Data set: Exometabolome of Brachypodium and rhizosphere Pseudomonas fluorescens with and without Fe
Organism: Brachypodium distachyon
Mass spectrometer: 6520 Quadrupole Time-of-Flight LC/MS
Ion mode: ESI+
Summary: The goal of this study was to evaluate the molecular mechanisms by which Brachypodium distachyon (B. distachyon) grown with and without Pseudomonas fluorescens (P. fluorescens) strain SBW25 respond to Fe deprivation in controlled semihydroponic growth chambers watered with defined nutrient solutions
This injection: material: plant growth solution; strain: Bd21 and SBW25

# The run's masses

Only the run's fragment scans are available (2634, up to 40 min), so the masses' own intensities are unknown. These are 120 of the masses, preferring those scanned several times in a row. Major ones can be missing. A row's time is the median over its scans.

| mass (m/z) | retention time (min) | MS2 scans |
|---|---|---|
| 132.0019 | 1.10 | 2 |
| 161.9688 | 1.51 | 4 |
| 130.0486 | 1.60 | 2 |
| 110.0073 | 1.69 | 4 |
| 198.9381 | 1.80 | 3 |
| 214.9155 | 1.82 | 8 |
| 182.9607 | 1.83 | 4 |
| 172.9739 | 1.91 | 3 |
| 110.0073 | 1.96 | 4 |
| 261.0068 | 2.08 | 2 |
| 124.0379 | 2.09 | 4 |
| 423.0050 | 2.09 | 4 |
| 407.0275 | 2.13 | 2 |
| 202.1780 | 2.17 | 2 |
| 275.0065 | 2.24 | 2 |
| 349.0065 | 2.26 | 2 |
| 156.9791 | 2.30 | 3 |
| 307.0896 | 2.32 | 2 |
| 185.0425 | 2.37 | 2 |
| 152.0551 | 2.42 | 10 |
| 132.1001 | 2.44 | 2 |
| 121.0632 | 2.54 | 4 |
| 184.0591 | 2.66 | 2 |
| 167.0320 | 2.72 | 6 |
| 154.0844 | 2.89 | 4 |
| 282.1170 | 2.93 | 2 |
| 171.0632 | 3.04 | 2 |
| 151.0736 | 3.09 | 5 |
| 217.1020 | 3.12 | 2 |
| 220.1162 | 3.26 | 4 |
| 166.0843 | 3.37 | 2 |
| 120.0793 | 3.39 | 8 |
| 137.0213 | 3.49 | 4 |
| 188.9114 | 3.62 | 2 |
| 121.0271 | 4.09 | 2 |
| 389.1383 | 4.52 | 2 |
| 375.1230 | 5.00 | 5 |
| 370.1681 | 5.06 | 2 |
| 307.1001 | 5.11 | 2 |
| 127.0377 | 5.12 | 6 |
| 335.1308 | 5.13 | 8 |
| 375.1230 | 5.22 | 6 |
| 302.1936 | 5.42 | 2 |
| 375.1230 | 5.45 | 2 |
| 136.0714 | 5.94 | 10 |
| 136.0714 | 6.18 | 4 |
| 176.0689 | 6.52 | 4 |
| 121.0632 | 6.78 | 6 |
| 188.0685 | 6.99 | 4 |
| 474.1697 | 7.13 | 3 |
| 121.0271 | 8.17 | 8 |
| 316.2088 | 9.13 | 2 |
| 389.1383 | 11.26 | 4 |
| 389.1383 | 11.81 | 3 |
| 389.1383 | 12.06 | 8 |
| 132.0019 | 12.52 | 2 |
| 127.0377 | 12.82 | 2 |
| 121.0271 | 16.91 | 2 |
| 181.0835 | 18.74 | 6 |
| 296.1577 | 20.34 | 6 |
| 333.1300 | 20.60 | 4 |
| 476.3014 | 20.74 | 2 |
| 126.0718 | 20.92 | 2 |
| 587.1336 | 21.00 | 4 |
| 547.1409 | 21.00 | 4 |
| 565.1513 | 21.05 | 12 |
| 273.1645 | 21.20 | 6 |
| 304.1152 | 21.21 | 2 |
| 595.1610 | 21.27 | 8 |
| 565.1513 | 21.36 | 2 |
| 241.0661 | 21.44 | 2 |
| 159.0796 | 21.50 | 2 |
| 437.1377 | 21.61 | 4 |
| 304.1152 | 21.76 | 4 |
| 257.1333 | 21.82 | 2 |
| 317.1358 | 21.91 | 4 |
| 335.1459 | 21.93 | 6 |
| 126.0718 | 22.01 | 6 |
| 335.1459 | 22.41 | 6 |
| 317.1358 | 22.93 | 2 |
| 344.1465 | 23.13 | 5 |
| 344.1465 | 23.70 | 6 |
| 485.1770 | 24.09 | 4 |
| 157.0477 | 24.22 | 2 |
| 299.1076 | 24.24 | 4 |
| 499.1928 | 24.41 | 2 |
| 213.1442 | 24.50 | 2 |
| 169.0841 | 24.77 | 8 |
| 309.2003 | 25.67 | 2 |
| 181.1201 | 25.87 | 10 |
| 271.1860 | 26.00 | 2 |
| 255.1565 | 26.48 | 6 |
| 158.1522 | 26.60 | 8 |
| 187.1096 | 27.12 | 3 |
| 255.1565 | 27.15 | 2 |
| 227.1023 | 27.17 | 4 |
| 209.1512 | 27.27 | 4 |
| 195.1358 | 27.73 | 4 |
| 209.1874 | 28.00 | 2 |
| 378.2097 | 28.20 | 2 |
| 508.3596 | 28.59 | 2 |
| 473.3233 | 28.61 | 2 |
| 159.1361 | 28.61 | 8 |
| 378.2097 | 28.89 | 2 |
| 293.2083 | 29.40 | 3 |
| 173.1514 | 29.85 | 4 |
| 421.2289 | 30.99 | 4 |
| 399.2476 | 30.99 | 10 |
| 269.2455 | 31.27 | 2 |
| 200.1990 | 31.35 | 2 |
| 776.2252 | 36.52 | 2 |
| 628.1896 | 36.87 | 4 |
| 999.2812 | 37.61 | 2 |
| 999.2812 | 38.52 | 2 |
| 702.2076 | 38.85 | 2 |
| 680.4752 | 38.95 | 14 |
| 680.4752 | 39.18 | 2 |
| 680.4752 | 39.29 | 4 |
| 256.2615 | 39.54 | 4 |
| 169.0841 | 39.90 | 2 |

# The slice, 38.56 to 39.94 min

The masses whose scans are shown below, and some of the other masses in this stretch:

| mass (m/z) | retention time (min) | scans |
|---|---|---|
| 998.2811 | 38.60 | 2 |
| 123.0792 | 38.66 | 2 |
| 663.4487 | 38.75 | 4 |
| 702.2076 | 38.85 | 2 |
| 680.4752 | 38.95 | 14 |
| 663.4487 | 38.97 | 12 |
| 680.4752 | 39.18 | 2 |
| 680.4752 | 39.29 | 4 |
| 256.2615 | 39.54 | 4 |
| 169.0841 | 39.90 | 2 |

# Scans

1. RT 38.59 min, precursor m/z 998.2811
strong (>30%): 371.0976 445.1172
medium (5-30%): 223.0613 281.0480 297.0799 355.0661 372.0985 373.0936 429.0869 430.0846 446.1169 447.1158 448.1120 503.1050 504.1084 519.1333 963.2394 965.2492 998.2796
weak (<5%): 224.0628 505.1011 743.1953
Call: Reads as siloxane background ion. This scan alone may not settle the call. (p = 0.93)

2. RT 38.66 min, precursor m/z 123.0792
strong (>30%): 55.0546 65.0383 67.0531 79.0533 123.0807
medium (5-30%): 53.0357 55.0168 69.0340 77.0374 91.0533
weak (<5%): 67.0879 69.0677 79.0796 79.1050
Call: Ion formula C8H11O+; adduct and structure open. (p = 0.98).
Annotated peaks:
55.0168 C3H3O+ (C5H8 lost)
55.0546 C4H7+ (C4H4O lost)
65.0383 C5H5+ (C3H6O lost)
67.0531 C5H7+ (C3H4O lost)
69.0340 C4H5O+ (C4H6 lost)
77.0374 C6H5+ (C2H6O lost)
79.0533 C6H7+ (C2H4O lost)
91.0533 C7H7+ (CH4O lost)
123.0807 precursor

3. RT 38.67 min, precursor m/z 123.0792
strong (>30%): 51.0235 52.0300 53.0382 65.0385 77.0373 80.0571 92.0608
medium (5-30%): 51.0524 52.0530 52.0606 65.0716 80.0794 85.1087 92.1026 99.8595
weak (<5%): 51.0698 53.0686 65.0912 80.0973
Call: Likely formula C8H10O ([M+H]+, ion C8H11O+). (p = 0.89).
Annotated peaks:
51.0235 C4H3+ (C4H8O lost)
53.0382 C4H5+ (C4H6O lost)
65.0385 C5H5+ (C3H6O lost)
77.0373 C6H5+ (C2H6O lost)
92.0608 C7H8+•
Structure candidates for C8H10O [M+H]+, most likely first:
4-Methylanisole, COc1ccc(C)cc1: 0.17
Ethyl phenyl ether, CCOc1ccccc1: 0.09
3-Methylanisole, COc1cccc(C)c1: 0.06
something else: 0.68

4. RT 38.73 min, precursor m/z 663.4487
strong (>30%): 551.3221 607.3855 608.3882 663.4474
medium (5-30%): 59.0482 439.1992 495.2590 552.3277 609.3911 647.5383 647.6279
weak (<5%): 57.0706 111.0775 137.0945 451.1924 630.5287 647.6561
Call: Likely formula C42H63O4P ([M+H]+, ion C42H64O4P+). This scan alone may not settle the call. (p = 0.85).
Annotated peaks:
59.0482 C3H7O+
137.0945 C9H13O+
439.1992 C26H32O4P+
495.2590 C30H40O4P+ (C12H24 lost)
551.3221 C34H48O4P+ (C8H16 lost)
607.3855 C38H56O4P+ (C4H8 lost)
663.4474 precursor
Structure candidates for C42H63O4P [M+H]+, most likely first:
Tris(2,4-di-tert-butylphenyl)phosphate, CC(C)(C)c1ccc(OP(=O)(Oc2ccc(C(C)(C)C)cc2C(C)(C)C)Oc2ccc(C(C)(C)C)cc2C(C)(C)C)c(C(C)(C)C)c1: 0.36
something else: 0.64

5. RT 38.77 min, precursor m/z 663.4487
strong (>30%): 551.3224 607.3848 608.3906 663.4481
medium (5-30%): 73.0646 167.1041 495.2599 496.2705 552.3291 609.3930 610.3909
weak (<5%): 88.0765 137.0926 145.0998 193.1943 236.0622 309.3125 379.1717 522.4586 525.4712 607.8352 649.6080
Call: [M+H]+ of C42H63O4P, probably Tris(2,4-di-tert-butylphenyl)phosphate, CC(C)(C)c1ccc(OP(=O)(Oc2ccc(C(C)(C)C)cc2C(C)(C)C)Oc2ccc(C(C)(C)C)cc2C(C)(C)C)c(C(C)(C)C)c1. (p = 0.84).
Annotated peaks:
73.0646 C4H9O+
145.0998 C11H13+
193.1943 C14H25+
309.3125 C21H41O+
495.2599 C30H40O4P+ (C12H24 lost)
551.3224 C34H48O4P+ (C8H16 lost)
552.3291 C34H49O4P+•
607.3848 C38H56O4P+ (C4H8 lost)
663.4481 precursor
Structure candidates for C42H63O4P [M+H]+, most likely first:
Tris(2,4-di-tert-butylphenyl)phosphate, CC(C)(C)c1ccc(OP(=O)(Oc2ccc(C(C)(C)C)cc2C(C)(C)C)Oc2ccc(C(C)(C)C)cc2C(C)(C)C)c(C(C)(C)C)c1: 0.84
something else: 0.16

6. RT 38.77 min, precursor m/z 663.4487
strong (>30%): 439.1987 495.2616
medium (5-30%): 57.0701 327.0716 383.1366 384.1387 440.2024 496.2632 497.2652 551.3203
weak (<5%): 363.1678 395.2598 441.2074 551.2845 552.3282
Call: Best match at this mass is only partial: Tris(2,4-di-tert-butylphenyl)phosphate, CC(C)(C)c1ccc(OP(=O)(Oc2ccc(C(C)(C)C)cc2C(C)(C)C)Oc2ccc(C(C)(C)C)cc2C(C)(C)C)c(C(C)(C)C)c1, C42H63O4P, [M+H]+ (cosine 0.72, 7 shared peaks). Fragments with one fitting formula: 57.0701 C4H9+.

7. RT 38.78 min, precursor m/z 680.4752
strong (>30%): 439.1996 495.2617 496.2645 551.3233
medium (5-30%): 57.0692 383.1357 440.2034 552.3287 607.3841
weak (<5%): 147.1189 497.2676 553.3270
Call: [M+NH4]+ of C42H63O4P; a weak lead is Tris(2,4-di-tert-butylphenyl)phosphate, CC(C)(C)c1ccc(OP(=O)(Oc2ccc(C(C)(C)C)cc2C(C)(C)C)Oc2ccc(C(C)(C)C)cc2C(C)(C)C)c(C(C)(C)C)c1 or something close to it. (p = 0.63).
Annotated peaks:
57.0692 C4H9+
383.1357 C22H24O4P+
439.1996 C26H32O4P+
495.2617 C30H40O4P+ (C12H27N lost)
551.3233 C34H48O4P+ (C8H19N lost)
552.3287 C34H49O4P+•
607.3841 C38H56O4P+ (C4H11N lost)
Structure candidates for C42H63O4P [M+NH4]+, most likely first:
Tris(2,4-di-tert-butylphenyl)phosphate, CC(C)(C)c1ccc(OP(=O)(Oc2ccc(C(C)(C)C)cc2C(C)(C)C)Oc2ccc(C(C)(C)C)cc2C(C)(C)C)c(C(C)(C)C)c1: 0.42
tris(3,5-ditert-butylphenyl) phosphate, CC(C)(C)c1cc(OP(=O)(Oc2cc(C(C)(C)C)cc(C(C)(C)C)c2)Oc2cc(C(C)(C)C)cc(C(C)(C)C)c2)cc(C(C)(C)C)c1: 0.05
something else: 0.53

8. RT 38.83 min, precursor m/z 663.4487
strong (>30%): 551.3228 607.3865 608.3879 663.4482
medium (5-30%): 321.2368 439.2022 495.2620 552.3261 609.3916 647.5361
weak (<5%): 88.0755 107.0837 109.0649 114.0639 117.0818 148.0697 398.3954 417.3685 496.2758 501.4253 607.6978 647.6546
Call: [M+H]+ of C42H63O4P, probably Tris(2,4-di-tert-butylphenyl)phosphate, CC(C)(C)c1ccc(OP(=O)(Oc2ccc(C(C)(C)C)cc2C(C)(C)C)Oc2ccc(C(C)(C)C)cc2C(C)(C)C)c(C(C)(C)C)c1. (p = 0.85). Likely class: Organic phosphoric acids and derivatives.
Annotated peaks:
439.2022 C26H32O4P+
495.2620 C30H40O4P+ (C12H24 lost)
551.3228 C34H48O4P+ (C8H16 lost)
607.3865 C38H56O4P+ (C4H8 lost)
663.4482 precursor
Structure candidates for C42H63O4P [M+H]+, most likely first:
Tris(2,4-di-tert-butylphenyl)phosphate, CC(C)(C)c1ccc(OP(=O)(Oc2ccc(C(C)(C)C)cc2C(C)(C)C)Oc2ccc(C(C)(C)C)cc2C(C)(C)C)c(C(C)(C)C)c1: 0.85
something else: 0.15

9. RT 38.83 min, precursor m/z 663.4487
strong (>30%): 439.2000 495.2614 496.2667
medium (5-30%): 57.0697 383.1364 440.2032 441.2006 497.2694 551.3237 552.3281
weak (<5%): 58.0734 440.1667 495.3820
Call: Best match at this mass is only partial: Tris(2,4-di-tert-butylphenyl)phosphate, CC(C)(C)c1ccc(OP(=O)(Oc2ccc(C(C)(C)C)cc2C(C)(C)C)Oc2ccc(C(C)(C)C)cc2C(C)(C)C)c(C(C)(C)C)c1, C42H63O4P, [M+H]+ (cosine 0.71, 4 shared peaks). Fragments with one fitting formula: 57.0697 C4H9+.

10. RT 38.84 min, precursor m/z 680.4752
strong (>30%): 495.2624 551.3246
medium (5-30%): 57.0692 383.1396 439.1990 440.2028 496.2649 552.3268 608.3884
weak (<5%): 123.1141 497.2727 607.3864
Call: [M+NH4]+ of C42H63O4P; a weak lead is Tris(2,4-di-tert-butylphenyl)phosphate, CC(C)(C)c1ccc(OP(=O)(Oc2ccc(C(C)(C)C)cc2C(C)(C)C)Oc2ccc(C(C)(C)C)cc2C(C)(C)C)c(C(C)(C)C)c1 or something close to it. (p = 0.59).
Annotated peaks:
57.0692 C4H9+
383.1396 C22H24O4P+
439.1990 C26H32O4P+
495.2624 C30H40O4P+ (C12H27N lost)
551.3246 C34H48O4P+ (C8H19N lost)
607.3864 C38H56O4P+ (C4H11N lost)
Structure candidates for C42H63O4P [M+NH4]+, most likely first:
Tris(2,4-di-tert-butylphenyl)phosphate, CC(C)(C)c1ccc(OP(=O)(Oc2ccc(C(C)(C)C)cc2C(C)(C)C)Oc2ccc(C(C)(C)C)cc2C(C)(C)C)c(C(C)(C)C)c1: 0.39
tris(3,5-ditert-butylphenyl) phosphate, CC(C)(C)c1cc(OP(=O)(Oc2cc(C(C)(C)C)cc(C(C)(C)C)c2)Oc2cc(C(C)(C)C)cc(C(C)(C)C)c2)cc(C(C)(C)C)c1: 0.03
something else: 0.58

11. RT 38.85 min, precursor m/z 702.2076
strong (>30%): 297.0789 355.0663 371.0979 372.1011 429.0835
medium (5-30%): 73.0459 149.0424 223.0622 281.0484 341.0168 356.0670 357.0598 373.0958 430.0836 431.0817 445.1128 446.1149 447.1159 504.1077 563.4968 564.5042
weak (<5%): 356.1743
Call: Reads as siloxane background ion. (p = 0.95)

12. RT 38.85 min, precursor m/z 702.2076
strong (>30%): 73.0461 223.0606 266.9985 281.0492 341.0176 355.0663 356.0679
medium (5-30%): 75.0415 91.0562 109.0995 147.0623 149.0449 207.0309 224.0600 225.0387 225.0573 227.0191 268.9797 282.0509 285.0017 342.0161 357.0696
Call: Unassigned.

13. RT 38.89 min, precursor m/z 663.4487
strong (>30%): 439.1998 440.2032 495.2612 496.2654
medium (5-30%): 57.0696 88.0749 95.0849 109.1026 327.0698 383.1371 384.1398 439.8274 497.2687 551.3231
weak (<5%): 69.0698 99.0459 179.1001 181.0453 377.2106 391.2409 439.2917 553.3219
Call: Fragments with one fitting formula: 95.0849 C7H11+, 88.0749 C4H10NO+, 57.0696 C4H9+.

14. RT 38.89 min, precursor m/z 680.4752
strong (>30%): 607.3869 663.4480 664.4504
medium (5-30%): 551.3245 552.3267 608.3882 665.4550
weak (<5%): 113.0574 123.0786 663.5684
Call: Tentatively Tris(2,4-di-tert-butylphenyl)phosphate, CC(C)(C)c1ccc(OP(=O)(Oc2ccc(C(C)(C)C)cc2C(C)(C)C)Oc2ccc(C(C)(C)C)cc2C(C)(C)C)c(C(C)(C)C)c1 (C42H63O4P, [M+NH4]+). This ion alone may not settle the call. (p = 0.51).
Annotated peaks:
123.0786 C8H11O+
551.3245 C34H48O4P+ (C8H19N lost)
607.3869 C38H56O4P+ (C4H11N lost)
663.4480 C42H64O4P+ (NH3 lost)

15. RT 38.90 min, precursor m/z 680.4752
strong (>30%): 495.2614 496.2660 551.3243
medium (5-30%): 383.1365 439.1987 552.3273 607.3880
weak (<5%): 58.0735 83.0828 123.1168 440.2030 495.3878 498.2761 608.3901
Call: [M+NH4]+ of C42H63O4P; a weak lead is Tris(2,4-di-tert-butylphenyl)phosphate, CC(C)(C)c1ccc(OP(=O)(Oc2ccc(C(C)(C)C)cc2C(C)(C)C)Oc2ccc(C(C)(C)C)cc2C(C)(C)C)c(C(C)(C)C)c1 or something close to it. (p = 0.63).
Annotated peaks:
383.1365 C22H24O4P+
439.1987 C26H32O4P+
495.2614 C30H40O4P+ (C12H27N lost)
551.3243 C34H48O4P+ (C8H19N lost)
607.3880 C38H56O4P+ (C4H11N lost)
Structure candidates for C42H63O4P [M+NH4]+, most likely first:
Tris(2,4-di-tert-butylphenyl)phosphate, CC(C)(C)c1ccc(OP(=O)(Oc2ccc(C(C)(C)C)cc2C(C)(C)C)Oc2ccc(C(C)(C)C)cc2C(C)(C)C)c(C(C)(C)C)c1: 0.42
tris(3,5-ditert-butylphenyl) phosphate, CC(C)(C)c1cc(OP(=O)(Oc2cc(C(C)(C)C)cc(C(C)(C)C)c2)Oc2cc(C(C)(C)C)cc(C(C)(C)C)c2)cc(C(C)(C)C)c1: 0.05
something else: 0.53

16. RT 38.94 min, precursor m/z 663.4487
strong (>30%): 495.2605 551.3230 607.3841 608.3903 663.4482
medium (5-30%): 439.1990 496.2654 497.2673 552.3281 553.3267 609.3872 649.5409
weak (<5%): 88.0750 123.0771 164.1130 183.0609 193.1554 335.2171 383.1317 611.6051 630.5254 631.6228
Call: [M+H]+ of C42H63O4P, probably Tris(2,4-di-tert-butylphenyl)phosphate, CC(C)(C)c1ccc(OP(=O)(Oc2ccc(C(C)(C)C)cc2C(C)(C)C)Oc2ccc(C(C)(C)C)cc2C(C)(C)C)c(C(C)(C)C)c1. (p = 0.85).
Annotated peaks:
439.1990 C26H32O4P+
495.2605 C30H40O4P+ (C12H24 lost)
551.3230 C34H48O4P+ (C8H16 lost)
607.3841 C38H56O4P+ (C4H8 lost)
663.4482 precursor
Structure candidates for C42H63O4P [M+H]+, most likely first:
Tris(2,4-di-tert-butylphenyl)phosphate, CC(C)(C)c1ccc(OP(=O)(Oc2ccc(C(C)(C)C)cc2C(C)(C)C)Oc2ccc(C(C)(C)C)cc2C(C)(C)C)c(C(C)(C)C)c1: 0.85
something else: 0.15

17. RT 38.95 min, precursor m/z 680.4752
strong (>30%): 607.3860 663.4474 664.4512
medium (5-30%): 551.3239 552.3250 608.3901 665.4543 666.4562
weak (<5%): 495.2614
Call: Tentatively Tris(2,4-di-tert-butylphenyl)phosphate, CC(C)(C)c1ccc(OP(=O)(Oc2ccc(C(C)(C)C)cc2C(C)(C)C)Oc2ccc(C(C)(C)C)cc2C(C)(C)C)c(C(C)(C)C)c1 (C42H63O4P, [M+NH4]+). This ion alone may not settle the call. (p = 0.50).
Annotated peaks:
551.3239 C34H48O4P+ (C8H19N lost)
607.3860 C38H56O4P+ (C4H11N lost)
663.4474 C42H64O4P+ (NH3 lost)

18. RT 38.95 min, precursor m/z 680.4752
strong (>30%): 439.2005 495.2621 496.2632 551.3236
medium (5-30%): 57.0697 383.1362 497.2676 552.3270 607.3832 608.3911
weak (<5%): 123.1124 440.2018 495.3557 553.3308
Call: [M+NH4]+ of C42H63O4P; a weak lead is Tris(2,4-di-tert-butylphenyl)phosphate, CC(C)(C)c1ccc(OP(=O)(Oc2ccc(C(C)(C)C)cc2C(C)(C)C)Oc2ccc(C(C)(C)C)cc2C(C)(C)C)c(C(C)(C)C)c1 or something close to it. (p = 0.63).
Annotated peaks:
57.0697 C4H9+
383.1362 C22H24O4P+
439.2005 C26H32O4P+
495.2621 C30H40O4P+ (C12H27N lost)
551.3236 C34H48O4P+ (C8H19N lost)
607.3832 C38H56O4P+ (C4H11N lost)
Structure candidates for C42H63O4P [M+NH4]+, most likely first:
Tris(2,4-di-tert-butylphenyl)phosphate, CC(C)(C)c1ccc(OP(=O)(Oc2ccc(C(C)(C)C)cc2C(C)(C)C)Oc2ccc(C(C)(C)C)cc2C(C)(C)C)c(C(C)(C)C)c1: 0.42
tris(3,5-ditert-butylphenyl) phosphate, CC(C)(C)c1cc(OP(=O)(Oc2cc(C(C)(C)C)cc(C(C)(C)C)c2)Oc2cc(C(C)(C)C)cc(C(C)(C)C)c2)cc(C(C)(C)C)c1: 0.05
something else: 0.53

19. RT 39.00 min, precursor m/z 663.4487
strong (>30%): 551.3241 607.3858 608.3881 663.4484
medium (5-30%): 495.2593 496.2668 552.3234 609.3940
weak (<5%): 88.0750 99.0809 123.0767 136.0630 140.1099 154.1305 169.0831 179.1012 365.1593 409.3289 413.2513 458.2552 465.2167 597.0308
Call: [M+H]+ of C42H63O4P, probably Tris(2,4-di-tert-butylphenyl)phosphate, CC(C)(C)c1ccc(OP(=O)(Oc2ccc(C(C)(C)C)cc2C(C)(C)C)Oc2ccc(C(C)(C)C)cc2C(C)(C)C)c(C(C)(C)C)c1. (p = 0.85). Likely class: Organic phosphoric acids and derivatives.
Annotated peaks:
465.2167 C28H34O4P+ (C14H30 lost)
495.2593 C30H40O4P+ (C12H24 lost)
496.2668 C30H41O4P+•
551.3241 C34H48O4P+ (C8H16 lost)
607.3858 C38H56O4P+ (C4H8 lost)
663.4484 precursor
Structure candidates for C42H63O4P [M+H]+, most likely first:
Tris(2,4-di-tert-butylphenyl)phosphate, CC(C)(C)c1ccc(OP(=O)(Oc2ccc(C(C)(C)C)cc2C(C)(C)C)Oc2ccc(C(C)(C)C)cc2C(C)(C)C)c(C(C)(C)C)c1: 0.85
something else: 0.15

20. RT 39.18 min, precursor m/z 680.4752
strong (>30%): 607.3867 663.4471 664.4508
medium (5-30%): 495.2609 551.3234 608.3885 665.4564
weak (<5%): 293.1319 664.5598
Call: Tentatively Tris(2,4-di-tert-butylphenyl)phosphate, CC(C)(C)c1ccc(OP(=O)(Oc2ccc(C(C)(C)C)cc2C(C)(C)C)Oc2ccc(C(C)(C)C)cc2C(C)(C)C)c(C(C)(C)C)c1 (C42H63O4P, [M+NH4]+). This ion alone may not settle the call. (p = 0.51).
Annotated peaks:
293.1319 C23H17+
495.2609 C30H40O4P+ (C12H27N lost)
551.3234 C34H48O4P+ (C8H19N lost)
607.3867 C38H56O4P+ (C4H11N lost)
663.4471 C42H64O4P+ (NH3 lost)

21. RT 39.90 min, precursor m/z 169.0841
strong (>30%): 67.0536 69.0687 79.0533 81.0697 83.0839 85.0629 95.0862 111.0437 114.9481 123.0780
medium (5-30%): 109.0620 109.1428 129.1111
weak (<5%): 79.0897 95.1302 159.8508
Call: Likely formula C9H12O3 ([M+H]+, ion C9H13O3+). (p = 0.83).
Annotated peaks:
67.0536 C5H7+ (C4H6O3 lost)
69.0687 C5H9+ (C4H4O3 lost)
79.0533 C6H7+ (C3H6O3 lost)
81.0697 C6H9+ (C3H4O3 lost)
83.0839 C6H11+ (C3H2O3 lost)
111.0437 C6H7O2+ (C3H6O lost)

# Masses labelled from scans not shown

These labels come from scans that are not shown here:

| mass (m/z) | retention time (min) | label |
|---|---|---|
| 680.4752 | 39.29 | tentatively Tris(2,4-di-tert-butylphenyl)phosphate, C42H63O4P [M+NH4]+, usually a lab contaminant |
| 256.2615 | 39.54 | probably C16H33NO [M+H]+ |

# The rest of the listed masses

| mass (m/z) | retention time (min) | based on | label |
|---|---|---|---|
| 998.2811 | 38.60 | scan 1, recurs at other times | probably a siloxane background ion (perhaps background, or a peak's tail) |
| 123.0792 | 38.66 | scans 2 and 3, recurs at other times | probably C8H10O [M+H]+ (perhaps background, or a peak's tail) |
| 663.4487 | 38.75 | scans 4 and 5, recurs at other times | likely Tris(2,4-di-tert-butylphenyl)phosphate, C42H63O4P [M+H]+, usually a lab contaminant (perhaps background, or a peak's tail) |
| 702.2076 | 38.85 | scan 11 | probably a siloxane background ion |
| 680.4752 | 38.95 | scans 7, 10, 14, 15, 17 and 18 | tentatively Tris(2,4-di-tert-butylphenyl)phosphate or an isomer, C42H63O4P [M+NH4]+, usually a lab contaminant |
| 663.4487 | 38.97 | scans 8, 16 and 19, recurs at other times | likely Tris(2,4-di-tert-butylphenyl)phosphate, C42H63O4P [M+H]+, usually a lab contaminant (perhaps background, or a peak's tail) |
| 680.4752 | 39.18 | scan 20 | tentatively Tris(2,4-di-tert-butylphenyl)phosphate, C42H63O4P [M+NH4]+, usually a lab contaminant |
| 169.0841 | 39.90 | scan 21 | probably C9H12O3 [M+H]+ |